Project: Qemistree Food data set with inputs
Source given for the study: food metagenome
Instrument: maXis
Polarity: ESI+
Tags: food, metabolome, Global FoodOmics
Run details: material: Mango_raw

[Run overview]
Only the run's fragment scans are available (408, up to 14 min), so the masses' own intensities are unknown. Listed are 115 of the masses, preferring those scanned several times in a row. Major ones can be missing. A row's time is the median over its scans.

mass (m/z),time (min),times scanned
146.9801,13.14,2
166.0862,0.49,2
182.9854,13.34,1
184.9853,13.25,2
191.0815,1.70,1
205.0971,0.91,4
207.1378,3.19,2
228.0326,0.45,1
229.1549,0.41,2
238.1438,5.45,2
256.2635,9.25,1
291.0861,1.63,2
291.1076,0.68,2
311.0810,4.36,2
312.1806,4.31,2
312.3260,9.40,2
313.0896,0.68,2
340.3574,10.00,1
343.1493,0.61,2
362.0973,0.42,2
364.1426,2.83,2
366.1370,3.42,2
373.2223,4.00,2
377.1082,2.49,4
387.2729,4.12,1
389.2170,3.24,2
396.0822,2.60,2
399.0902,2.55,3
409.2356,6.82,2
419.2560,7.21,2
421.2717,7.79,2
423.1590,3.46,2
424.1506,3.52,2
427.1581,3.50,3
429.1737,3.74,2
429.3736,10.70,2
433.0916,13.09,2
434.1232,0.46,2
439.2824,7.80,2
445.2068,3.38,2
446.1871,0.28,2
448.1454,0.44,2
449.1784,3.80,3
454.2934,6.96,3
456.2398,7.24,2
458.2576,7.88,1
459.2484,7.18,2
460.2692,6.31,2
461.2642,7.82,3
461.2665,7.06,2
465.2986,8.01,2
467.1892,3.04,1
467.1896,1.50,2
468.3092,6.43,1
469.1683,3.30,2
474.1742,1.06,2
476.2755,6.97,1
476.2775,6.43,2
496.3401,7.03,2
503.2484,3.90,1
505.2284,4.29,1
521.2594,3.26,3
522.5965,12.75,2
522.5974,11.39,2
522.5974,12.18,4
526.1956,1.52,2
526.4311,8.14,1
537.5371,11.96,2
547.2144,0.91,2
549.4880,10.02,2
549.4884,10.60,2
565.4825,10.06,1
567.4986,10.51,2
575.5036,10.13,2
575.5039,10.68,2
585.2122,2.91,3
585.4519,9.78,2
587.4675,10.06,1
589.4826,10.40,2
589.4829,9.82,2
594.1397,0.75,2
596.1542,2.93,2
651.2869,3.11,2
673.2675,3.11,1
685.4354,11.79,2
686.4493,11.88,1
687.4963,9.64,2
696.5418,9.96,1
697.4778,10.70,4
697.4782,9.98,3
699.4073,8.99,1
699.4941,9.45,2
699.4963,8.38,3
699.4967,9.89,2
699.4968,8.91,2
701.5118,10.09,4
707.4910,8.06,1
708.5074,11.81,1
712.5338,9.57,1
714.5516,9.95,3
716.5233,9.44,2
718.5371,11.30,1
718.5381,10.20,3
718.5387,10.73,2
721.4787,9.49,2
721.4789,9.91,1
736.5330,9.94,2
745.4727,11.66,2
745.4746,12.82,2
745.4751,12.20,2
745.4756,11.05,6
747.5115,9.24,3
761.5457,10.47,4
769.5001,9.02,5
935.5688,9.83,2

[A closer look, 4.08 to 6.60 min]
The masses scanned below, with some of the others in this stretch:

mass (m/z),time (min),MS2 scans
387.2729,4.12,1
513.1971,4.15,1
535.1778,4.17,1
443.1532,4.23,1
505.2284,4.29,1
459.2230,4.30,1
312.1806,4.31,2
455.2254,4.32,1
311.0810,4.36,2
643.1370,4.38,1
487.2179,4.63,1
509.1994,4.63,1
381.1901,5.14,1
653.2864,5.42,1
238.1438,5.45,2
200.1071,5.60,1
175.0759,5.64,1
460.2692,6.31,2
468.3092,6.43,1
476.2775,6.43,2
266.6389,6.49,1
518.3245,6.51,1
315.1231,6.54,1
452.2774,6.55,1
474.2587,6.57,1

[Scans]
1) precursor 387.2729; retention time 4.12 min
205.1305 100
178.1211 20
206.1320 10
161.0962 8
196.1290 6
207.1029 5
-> The ion is C20H36N4NaO2+.
Peak assignments:
  161.0962 = C11H13O+
  205.1305 = C10H18N2NaO+ (C10H18N2O lost)

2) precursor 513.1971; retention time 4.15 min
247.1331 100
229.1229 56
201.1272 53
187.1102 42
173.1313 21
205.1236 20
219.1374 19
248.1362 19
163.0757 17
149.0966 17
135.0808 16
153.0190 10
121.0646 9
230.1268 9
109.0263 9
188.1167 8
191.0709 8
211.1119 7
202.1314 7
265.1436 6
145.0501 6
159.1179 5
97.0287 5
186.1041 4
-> The ion is C24H33O12+. Likely class: Prenol lipids.
Peak assignments:
  97.0287 = C5H5O2+
  121.0646 = C8H9O+
  135.0808 = C9H11O+
  145.0501 = C6H9O4+
  149.0966 = C10H13O+
  153.0190 = C7H5O4+
  163.0757 = C10H11O2+
  191.0709 = C11H11O3+
  201.1272 = C14H17O+
  211.1119 = C15H15O+
  219.1374 = C14H19O2+
  229.1229 = C15H17O2+
  247.1331 = C15H19O3+
  265.1436 = C15H21O4+

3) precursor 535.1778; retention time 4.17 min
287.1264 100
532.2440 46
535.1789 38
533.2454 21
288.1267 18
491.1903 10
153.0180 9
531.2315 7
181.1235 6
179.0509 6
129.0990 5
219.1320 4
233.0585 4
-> Ion formula probably C24H32NaO12+.
Peak assignments:
  153.0180 = C7H5O4+
  287.1264 = C15H20NaO4+
  491.1903 = C23H32NaO10+ (CO2 lost)
  535.1789 = precursor

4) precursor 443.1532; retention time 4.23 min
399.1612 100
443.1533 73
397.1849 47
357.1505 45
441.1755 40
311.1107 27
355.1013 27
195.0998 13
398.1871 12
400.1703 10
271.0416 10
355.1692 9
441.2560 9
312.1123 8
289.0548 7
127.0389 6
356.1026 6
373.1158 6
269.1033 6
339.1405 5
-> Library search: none. Formula: undetermined. Precursor loses C5H8O4 to 311.1107. By mass alone: 127.0389 C6H7O3+.

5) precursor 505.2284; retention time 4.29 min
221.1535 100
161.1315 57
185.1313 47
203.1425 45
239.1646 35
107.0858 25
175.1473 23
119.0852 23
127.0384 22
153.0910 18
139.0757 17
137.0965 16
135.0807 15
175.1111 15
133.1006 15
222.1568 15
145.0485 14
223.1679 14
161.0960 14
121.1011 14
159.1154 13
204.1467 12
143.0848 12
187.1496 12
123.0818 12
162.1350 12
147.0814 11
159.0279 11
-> Ion formula probably C23H37O12+.
Peak assignments:
  107.0858 = C8H11+
  119.0852 = C9H11+
  121.1011 = C9H13+
  127.0384 = C6H7O3+
  133.1006 = C10H13+
  135.0807 = C9H11O+
  137.0965 = C9H13O+
  139.0757 = C8H11O2+
  143.0848 = C11H11+
  145.0485 = C6H9O4+
  147.0814 = C10H11O+
  153.0910 = C9H13O2+
  159.0279 = C6H7O5+
  161.0960 = C11H13O+
  161.1315 = C12H17+
  175.1111 = C12H15O+
  175.1473 = C13H19+
  203.1425 = C14H19O+
  221.1535 = C14H21O2+
  239.1646 = C14H23O3+

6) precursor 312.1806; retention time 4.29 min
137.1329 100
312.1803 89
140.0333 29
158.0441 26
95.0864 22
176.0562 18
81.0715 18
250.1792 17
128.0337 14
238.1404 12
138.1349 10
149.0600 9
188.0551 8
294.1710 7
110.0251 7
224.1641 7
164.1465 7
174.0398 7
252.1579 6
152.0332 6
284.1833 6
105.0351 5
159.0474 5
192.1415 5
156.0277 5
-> C16H26NO5+; most likely C16H25NO5 as [M+H]+. No structure assigned.
Peak assignments:
  95.0864 = C7H11+
  128.0337 = C5H6NO3+ (C11H20O2 lost)
  137.1329 = C10H17+ (C6H9NO5 lost)
  140.0333 = C6H6NO3+ (C10H20O2 lost)
  149.0600 = C9H9O2+ (C7H17NO3 lost)
  158.0441 = C6H8NO4+ (C10H18O lost)
  174.0398 = C6H8NO5+ (C10H18 lost)
  176.0562 = C6H10NO5+ (C10H16 lost)
  188.0551 = C7H10NO5+ (C9H16 lost)
  224.1641 = C13H22NO2+ (C3H4O3 lost)
  250.1792 = C15H24NO2+ (CH2O3 lost)
  294.1710 = C16H24NO4+ (H2O lost)
  312.1803 = precursor

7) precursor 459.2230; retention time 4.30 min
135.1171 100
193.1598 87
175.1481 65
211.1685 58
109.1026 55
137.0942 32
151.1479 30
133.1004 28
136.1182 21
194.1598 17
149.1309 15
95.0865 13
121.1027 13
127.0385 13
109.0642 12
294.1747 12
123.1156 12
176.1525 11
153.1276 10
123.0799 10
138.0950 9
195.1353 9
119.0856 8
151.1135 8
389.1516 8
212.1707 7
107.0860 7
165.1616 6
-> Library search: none. Formula: undetermined. Precursor loses C12H20O10 to 135.1171. By mass alone: 153.1276 C10H17O+, 151.1479 C11H19+, 135.1171 C10H15+, 119.0856 C9H11+, 107.0860 C8H11+.

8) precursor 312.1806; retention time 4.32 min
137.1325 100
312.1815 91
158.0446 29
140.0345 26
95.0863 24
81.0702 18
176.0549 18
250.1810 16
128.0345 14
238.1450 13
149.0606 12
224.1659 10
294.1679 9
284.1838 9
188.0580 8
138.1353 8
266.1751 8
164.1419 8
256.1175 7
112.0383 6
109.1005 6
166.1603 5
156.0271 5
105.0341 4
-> C16H26NO5+; most likely C16H25NO5 as [M+H]+. No structure assigned.
Peak assignments:
  81.0702 = C6H9+
  95.0863 = C7H11+
  105.0341 = C7H5O+
  109.1005 = C8H13+
  112.0383 = C5H6NO2+
  128.0345 = C5H6NO3+ (C11H20O2 lost)
  137.1325 = C10H17+ (C6H9NO5 lost)
  140.0345 = C6H6NO3+ (C10H20O2 lost)
  149.0606 = C9H9O2+ (C7H17NO3 lost)
  158.0446 = C6H8NO4+ (C10H18O lost)
  176.0549 = C6H10NO5+ (C10H16 lost)
  250.1810 = C15H24NO2+ (CH2O3 lost)
  256.1175 = C12H18NO5+ (C4H8 lost)
  266.1751 = C15H24NO3+ (CH2O2 lost)
  312.1815 = precursor

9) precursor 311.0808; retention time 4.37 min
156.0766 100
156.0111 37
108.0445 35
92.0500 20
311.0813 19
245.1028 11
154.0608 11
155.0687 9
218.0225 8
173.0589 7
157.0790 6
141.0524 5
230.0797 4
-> [M+H]+ of C12H14N4O4S, probably Sulfadimethoxine, COc1cc(NS(=O)(=O)c2ccc(N)cc2)nc(OC)n1. Likely class: Benzene and substituted derivatives.
Peak assignments:
  92.0500 = C6H6N+
  108.0445 = C6H6NO+
  154.0608 = C6H8N3O2+ (C6H7NO2S lost)
  156.0111 = C6H6NO2S+ (C6H9N3O2 lost)
  156.0766 = C6H10N3O2+ (C6H5NO2S lost)
  218.0225 = C6H8N3O4S+ (C6H7N lost)
  245.1028 = C12H13N4O2+ (H2O2S lost)
  311.0813 = precursor
Chance of each structure for C12H14N4O4S [M+H]+:
  Sulfadimethoxine, COc1cc(NS(=O)(=O)c2ccc(N)cc2)nc(OC)n1: 79%
  sulphamoprine, COc1cc(OC)nc(NS(=O)(=O)c2ccc(N)cc2)n1: 9%
  Sulfadoxine, COc1ncnc(NS(=O)(=O)c2ccc(N)cc2)c1OC: 5%
  something else: 7%

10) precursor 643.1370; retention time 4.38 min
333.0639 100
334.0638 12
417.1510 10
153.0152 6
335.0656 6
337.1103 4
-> Elutes with scan 9, and together they fit one molecule, C12H14N4O4S, as [M+H]+ there and [2M+Na]+ here. The ion is then C24H28N8NaO8S2+.

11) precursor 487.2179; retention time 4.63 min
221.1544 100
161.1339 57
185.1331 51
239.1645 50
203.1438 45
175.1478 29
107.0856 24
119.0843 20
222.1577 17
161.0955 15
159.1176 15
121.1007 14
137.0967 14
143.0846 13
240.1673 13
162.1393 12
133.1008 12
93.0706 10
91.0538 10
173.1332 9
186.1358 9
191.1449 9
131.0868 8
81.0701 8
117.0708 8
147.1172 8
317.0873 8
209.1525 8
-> Ion formula probably C23H35O11+.
Peak assignments:
  81.0701 = C6H9+
  91.0538 = C7H7+
  93.0706 = C7H9+
  107.0856 = C8H11+
  117.0708 = C9H9+
  121.1007 = C9H13+
  133.1008 = C10H13+
  137.0967 = C9H13O+
  143.0846 = C11H11+
  147.1172 = C11H15+
  159.1176 = C12H15+
  161.0955 = C11H13O+
  173.1332 = C13H17+
  175.1478 = C13H19+
  185.1331 = C14H17+
  203.1438 = C14H19O+
  221.1544 = C14H21O2+
  239.1645 = C14H23O3+
  317.0873 = C13H17O9+ (C10H18O2 lost)

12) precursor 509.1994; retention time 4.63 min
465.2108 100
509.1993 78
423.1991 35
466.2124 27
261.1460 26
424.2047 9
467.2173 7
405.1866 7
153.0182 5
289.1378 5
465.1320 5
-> C23H34NaO11+; most likely C23H34O11 as [M+Na]+. No structure assigned.
Peak assignments:
  153.0182 = C7H5O4+
  261.1460 = C14H22NaO3+
  405.1866 = C20H30NaO7+ (C3H4O4 lost)
  423.1991 = C20H32NaO8+ (C3H2O3 lost)
  465.2108 = C22H34NaO9+ (CO2 lost)
  509.1993 = precursor

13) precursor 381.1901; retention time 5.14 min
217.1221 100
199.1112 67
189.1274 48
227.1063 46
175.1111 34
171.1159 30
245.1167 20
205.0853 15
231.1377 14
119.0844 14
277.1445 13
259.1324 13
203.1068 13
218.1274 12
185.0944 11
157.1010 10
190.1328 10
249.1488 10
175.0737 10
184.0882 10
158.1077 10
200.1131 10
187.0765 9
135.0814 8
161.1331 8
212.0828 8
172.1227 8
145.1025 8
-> C20H29O7+; most likely C20H28O7 as [M+H]+. No structure assigned.
Peak assignments:
  135.0814 = C9H11O+
  157.1010 = C12H13+
  161.1331 = C12H17+
  171.1159 = C13H15+
  175.1111 = C12H15O+
  189.1274 = C13H17O+ (C7H12O6 lost)
  199.1112 = C14H15O+ (C6H14O6 lost)
  203.1068 = C13H15O2+ (C7H14O5 lost)
  205.0853 = C12H13O3+ (C8H16O4 lost)
  217.1221 = C14H17O2+ (C6H12O5 lost)
  231.1377 = C15H19O2+ (C5H10O5 lost)
  245.1167 = C15H17O3+ (C5H12O4 lost)
  249.1488 = C15H21O3+ (C5H8O4 lost)
  259.1324 = C16H19O3+ (C4H10O4 lost)
  277.1445 = C16H21O4+ (C4H8O3 lost)

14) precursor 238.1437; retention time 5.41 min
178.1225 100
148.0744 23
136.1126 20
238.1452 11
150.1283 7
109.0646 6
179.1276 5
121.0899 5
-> C13H20NO3+; most likely C13H19NO3 as [M+H]+. No structure assigned.
Peak assignments:
  109.0646 = C7H9O+ (C6H11NO2 lost)
  136.1126 = C9H14N+ (C4H6O3 lost)
  150.1283 = C10H16N+ (C3H4O3 lost)
  178.1225 = C11H16NO+ (C2H4O2 lost)
  238.1452 = precursor

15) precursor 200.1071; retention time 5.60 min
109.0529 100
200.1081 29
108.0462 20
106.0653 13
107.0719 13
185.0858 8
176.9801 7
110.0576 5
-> C13H14NO+; most likely C13H13NO as [M+H]+. No structure assigned. Likely class: Benzene and substituted derivatives. This scan alone may not settle the call.
Peak assignments:
  106.0653 = C7H8N+ (C6H6O lost)
  109.0529 = C6H7NO+•
  200.1081 = precursor

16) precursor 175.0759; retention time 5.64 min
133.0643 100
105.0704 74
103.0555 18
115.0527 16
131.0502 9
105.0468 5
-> The ion is C11H11O2+.
Peak assignments:
  105.0704 = C8H9+ (C3H2O2 lost)
  133.0643 = C9H9O+ (C2H2O lost)
Chance of each structure for C11H12O3 [M+H-H2O]+:
  [4-[(1S)-1-hydroxyprop-2-enyl]phenyl] acetate, C=CC(O)c1ccc(OC(C)=O)cc1: 18%
  something else: 82%

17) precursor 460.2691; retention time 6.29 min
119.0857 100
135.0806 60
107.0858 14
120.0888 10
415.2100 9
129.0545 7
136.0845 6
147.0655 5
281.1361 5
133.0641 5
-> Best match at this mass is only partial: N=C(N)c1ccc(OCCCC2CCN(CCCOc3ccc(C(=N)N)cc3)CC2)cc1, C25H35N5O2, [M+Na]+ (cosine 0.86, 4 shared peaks). Formula: undetermined. By mass alone: 135.0806 C9H11O+, 129.0545 C6H9O3+, 119.0857 C9H11+, 107.0858 C8H11+.

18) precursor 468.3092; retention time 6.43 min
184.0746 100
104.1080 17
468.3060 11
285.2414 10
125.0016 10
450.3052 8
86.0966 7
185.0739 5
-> Fragments are those of a lysophosphatidylcholine. Mass fits LPC 14:0, C22H46NO7P, as [M+H]+.
Peak assignments:
  86.0966 = C5H12N+
  285.2414 = C17H33O3+ (C5H14NO4P lost)
  468.3060 = precursor

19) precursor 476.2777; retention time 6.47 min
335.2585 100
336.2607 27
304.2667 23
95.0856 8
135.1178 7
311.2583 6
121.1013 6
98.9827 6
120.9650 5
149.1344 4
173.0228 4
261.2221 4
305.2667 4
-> lysophosphatidylethanolamine; LPE 18:3; C23H42NO7P; [M+H]+.
Peak assignments:
  95.0856 = C7H11+
  121.1013 = C9H13+
  135.1178 = C10H15+
  261.2221 = C18H29O+
  311.2583 = C19H35O3+ (C4H8NO4P lost)
  335.2585 = C21H35O3+ (C2H8NO4P lost)

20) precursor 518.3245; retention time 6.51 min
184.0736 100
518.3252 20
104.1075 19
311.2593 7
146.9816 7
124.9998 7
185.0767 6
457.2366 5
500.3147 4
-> Probably LPC 18:3, C26H48NO7P, as [M+H]+.
Peak assignments:
  104.1075 = C5H14NO+
  124.9998 = C2H6O4P+
  184.0736 = C5H15NO4P+
  500.3147 = C26H47NO6P+ (H2O lost)
  518.3252 = precursor

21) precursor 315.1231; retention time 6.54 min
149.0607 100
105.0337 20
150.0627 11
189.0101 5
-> The ion is C18H19O5+. This scan alone may not settle the call.

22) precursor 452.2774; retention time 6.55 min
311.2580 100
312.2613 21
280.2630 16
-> Lipid: LPE 16:1 (C21H42NO7P, [M+H]+). Double-bond position and branching are not determined.
Peak assignments:
  280.2630 = C18H34NO+ (C3H9O6P lost)
  311.2580 = C19H35O3+ (C2H8NO4P lost)

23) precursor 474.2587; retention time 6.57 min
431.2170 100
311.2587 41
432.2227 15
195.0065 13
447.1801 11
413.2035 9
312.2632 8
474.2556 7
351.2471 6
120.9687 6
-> Appears at about the same time as scan 22, and together they fit one molecule, C21H42NO7P, as [M+H]+ there and [M+Na]+ here. Tentatively the lipid LPE 16:1 (C21H42NO7P, [M+Na]+).
Peak assignments:
  120.9687 = C2H2O4P+
  311.2587 = C19H35O3+ (C2H7NNaO4P lost)
  431.2170 = C19H37NaO7P+ (C2H5N lost)
  474.2556 = precursor

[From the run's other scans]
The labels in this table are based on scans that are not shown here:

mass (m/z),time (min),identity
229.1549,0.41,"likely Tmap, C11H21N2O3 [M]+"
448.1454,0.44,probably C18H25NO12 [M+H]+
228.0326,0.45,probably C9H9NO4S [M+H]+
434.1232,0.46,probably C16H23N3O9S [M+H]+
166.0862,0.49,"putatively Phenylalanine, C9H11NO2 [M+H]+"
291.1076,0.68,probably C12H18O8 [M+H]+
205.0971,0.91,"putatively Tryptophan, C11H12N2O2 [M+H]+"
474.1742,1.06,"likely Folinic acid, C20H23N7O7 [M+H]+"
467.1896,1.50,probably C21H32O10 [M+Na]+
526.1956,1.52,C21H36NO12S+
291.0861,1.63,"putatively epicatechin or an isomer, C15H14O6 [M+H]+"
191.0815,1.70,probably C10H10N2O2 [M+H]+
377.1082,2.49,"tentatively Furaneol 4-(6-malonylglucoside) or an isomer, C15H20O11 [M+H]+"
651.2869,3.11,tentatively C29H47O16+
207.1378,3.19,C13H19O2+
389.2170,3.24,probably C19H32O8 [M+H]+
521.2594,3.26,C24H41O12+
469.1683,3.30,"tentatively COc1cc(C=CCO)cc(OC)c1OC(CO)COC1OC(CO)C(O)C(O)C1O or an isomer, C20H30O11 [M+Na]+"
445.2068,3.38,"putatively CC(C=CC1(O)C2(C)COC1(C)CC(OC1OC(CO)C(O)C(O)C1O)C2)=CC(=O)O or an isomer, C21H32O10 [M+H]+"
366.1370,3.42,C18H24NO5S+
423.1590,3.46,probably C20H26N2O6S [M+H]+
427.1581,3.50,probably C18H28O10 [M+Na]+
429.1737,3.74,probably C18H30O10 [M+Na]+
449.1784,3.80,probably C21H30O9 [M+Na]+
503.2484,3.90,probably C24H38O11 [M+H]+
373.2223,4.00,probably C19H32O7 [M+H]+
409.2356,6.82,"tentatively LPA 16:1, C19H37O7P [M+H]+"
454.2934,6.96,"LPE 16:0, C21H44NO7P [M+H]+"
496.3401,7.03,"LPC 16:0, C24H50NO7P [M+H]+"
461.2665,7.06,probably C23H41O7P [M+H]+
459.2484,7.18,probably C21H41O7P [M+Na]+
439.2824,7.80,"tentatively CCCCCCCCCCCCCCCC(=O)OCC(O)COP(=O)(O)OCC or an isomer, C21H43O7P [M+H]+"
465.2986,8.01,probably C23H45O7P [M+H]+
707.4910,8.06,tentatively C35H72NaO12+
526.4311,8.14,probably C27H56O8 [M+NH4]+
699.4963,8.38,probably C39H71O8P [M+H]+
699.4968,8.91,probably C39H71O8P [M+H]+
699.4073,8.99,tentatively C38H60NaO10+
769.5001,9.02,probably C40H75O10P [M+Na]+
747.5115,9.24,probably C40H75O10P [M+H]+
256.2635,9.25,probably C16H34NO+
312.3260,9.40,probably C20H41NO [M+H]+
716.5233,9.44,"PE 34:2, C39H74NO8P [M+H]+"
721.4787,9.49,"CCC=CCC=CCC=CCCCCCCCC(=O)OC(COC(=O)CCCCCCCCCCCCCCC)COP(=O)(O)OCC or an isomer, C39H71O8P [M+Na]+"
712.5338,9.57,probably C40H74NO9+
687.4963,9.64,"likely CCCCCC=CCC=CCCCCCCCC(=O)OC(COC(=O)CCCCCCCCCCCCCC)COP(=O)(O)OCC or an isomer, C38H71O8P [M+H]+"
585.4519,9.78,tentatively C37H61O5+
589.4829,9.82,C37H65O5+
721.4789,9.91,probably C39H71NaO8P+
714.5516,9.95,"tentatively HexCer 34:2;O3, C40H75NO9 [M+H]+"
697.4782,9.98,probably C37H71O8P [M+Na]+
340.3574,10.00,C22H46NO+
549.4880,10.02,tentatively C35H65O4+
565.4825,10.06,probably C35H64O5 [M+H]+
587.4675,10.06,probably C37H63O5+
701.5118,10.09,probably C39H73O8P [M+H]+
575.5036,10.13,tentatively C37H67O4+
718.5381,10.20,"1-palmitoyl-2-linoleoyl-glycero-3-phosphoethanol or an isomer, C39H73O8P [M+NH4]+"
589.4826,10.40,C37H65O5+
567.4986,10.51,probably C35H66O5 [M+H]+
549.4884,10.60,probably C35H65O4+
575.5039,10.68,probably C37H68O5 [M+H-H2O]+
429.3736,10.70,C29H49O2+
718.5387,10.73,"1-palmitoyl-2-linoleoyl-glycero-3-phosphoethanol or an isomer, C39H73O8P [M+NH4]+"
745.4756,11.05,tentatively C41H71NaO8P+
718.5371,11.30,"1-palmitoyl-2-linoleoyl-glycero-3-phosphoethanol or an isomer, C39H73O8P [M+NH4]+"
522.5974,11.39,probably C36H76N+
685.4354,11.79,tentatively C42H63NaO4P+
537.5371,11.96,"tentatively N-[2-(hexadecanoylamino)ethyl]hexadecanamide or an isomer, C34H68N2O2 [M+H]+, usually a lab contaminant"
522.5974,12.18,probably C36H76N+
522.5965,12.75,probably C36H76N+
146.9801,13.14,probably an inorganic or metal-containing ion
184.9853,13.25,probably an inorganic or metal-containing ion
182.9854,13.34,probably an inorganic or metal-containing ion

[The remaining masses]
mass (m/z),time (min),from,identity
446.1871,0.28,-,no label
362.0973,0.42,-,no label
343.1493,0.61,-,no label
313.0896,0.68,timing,probably [M+Na]+ of the molecule that gives 291.1076 (C12H18O8)
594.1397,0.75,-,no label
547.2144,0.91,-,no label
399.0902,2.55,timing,probably [M+Na]+ of the molecule that gives 377.1082 (tentatively Furaneol 4-(6-malonylglucoside) or an isomer)
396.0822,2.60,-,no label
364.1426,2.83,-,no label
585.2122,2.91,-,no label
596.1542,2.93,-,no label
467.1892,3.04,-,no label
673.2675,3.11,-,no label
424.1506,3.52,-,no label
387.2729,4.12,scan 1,C20H36N4NaO2+
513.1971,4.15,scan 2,C24H33O12+
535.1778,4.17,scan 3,tentatively C24H32NaO12+
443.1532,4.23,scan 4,no label
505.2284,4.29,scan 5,tentatively C23H37O12+
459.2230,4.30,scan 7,no label
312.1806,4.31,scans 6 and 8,probably C16H25NO5 [M+H]+
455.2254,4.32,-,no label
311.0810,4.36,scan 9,"likely Sulfadimethoxine, C12H14N4O4S [M+H]+, often an added standard"
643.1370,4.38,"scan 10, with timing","probably [2M+Na]+ of the molecule that gives 311.0810 (likely Sulfadimethoxine), often an added standard"
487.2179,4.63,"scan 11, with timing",probably [M+H]+ of the molecule that gives 509.1994 (C23H34O11)
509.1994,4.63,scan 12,probably C23H34O11 [M+Na]+
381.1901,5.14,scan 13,probably C20H28O7 [M+H]+
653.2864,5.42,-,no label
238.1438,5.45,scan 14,probably C13H19NO3 [M+H]+
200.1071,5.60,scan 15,probably C13H13NO [M+H]+
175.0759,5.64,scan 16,C11H11O2+
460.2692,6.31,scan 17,no label
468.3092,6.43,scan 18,"LPC 14:0, C22H46NO7P [M+H]+"
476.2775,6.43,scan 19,"LPE 18:3, C23H42NO7P [M+H]+"
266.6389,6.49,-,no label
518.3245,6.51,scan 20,"likely LPC 18:3, C26H48NO7P [M+H]+"
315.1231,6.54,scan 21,probably C18H19O5+
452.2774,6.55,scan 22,"LPE 16:1, C21H42NO7P [M+H]+"
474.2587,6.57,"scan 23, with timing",probably [M+Na]+ of the molecule that gives 452.2774 (LPE 16:1)
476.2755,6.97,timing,probably [M+Na]+ of the molecule that gives 454.2934 (LPE 16:0)
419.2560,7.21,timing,probably [M+H-H2O]+ of the molecule that gives 459.2484 (C21H41O7P)
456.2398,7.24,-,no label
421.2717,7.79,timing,probably [M+H-H2O]+ of the molecule that gives 439.2824 (tentatively CCCCCCCCCCCCCCCC(=O)OCC(O)COP(=O)(O)OCC or an isomer)
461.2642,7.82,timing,probably [M+Na]+ of the molecule that gives 439.2824 (tentatively CCCCCCCCCCCCCCCC(=O)OCC(O)COP(=O)(O)OCC or an isomer)
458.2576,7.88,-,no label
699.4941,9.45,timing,probably [M+H]+ of the molecule that gives 721.4787 (C39H71O8P)
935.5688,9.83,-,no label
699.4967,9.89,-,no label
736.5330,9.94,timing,probably [M+Na]+ of the molecule that gives 714.5516 (tentatively HexCer 34:2;O3)
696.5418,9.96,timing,probably [M+H-H2O]+ of the molecule that gives 714.5516 (tentatively HexCer 34:2;O3)
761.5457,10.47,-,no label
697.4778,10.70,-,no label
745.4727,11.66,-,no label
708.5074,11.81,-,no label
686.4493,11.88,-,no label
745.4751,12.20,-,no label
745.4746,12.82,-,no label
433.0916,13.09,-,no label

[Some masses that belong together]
- At 0.68 min, 2 masses probably come from one molecule, C12H18O8: 291.1076 [M+H]+ and 313.0896 [M+Na]+.
- At 2.49 min, 2 masses probably come from one molecule, tentatively Furaneol 4-(6-malonylglucoside) or an isomer (C15H20O11): 377.1082 [M+H]+ and 399.0902 [M+Na]+.
- At 4.36 min, 2 masses probably come from one molecule, likely Sulfadimethoxine (C12H14N4O4S), often an added standard: 311.0810 [M+H]+ and 643.1370 [2M+Na]+.
- At 4.63 min, 2 masses probably come from one molecule, C23H34O11: 509.1994 [M+Na]+ and 487.2179 [M+H]+.
- At 6.55 min, 2 masses probably come from one molecule, LPE 16:1 (C21H42NO7P): 452.2774 [M+H]+ and 474.2587 [M+Na]+.
- At 6.96 min, 2 masses probably come from one molecule, LPE 16:0 (C21H44NO7P): 454.2934 [M+H]+ and 476.2755 [M+Na]+.
- At 7.18 min, 2 masses probably come from one molecule, C21H41O7P: 459.2484 [M+Na]+ and 419.2560 [M+H-H2O]+.
- At 7.80 min, 3 masses probably come from one molecule, tentatively CCCCCCCCCCCCCCCC(=O)OCC(O)COP(=O)(O)OCC or an isomer (C21H43O7P): 439.2824 [M+H]+, 461.2642 [M+Na]+ and 421.2717 [M+H-H2O]+.
- At 9.49 min, 2 masses probably come from one molecule, CCC=CCC=CCC=CCCCCCCCC(=O)OC(COC(=O)CCCCCCCCCCCCCCC)COP(=O)(O)OCC or an isomer (C39H71O8P): 721.4787 [M+Na]+ and 699.4941 [M+H]+.
- At 9.95 min, 3 masses probably come from one molecule, tentatively HexCer 34:2;O3 (C40H75NO9): 714.5516 [M+H]+, 736.5330 [M+Na]+ and 696.5418 [M+H-H2O]+.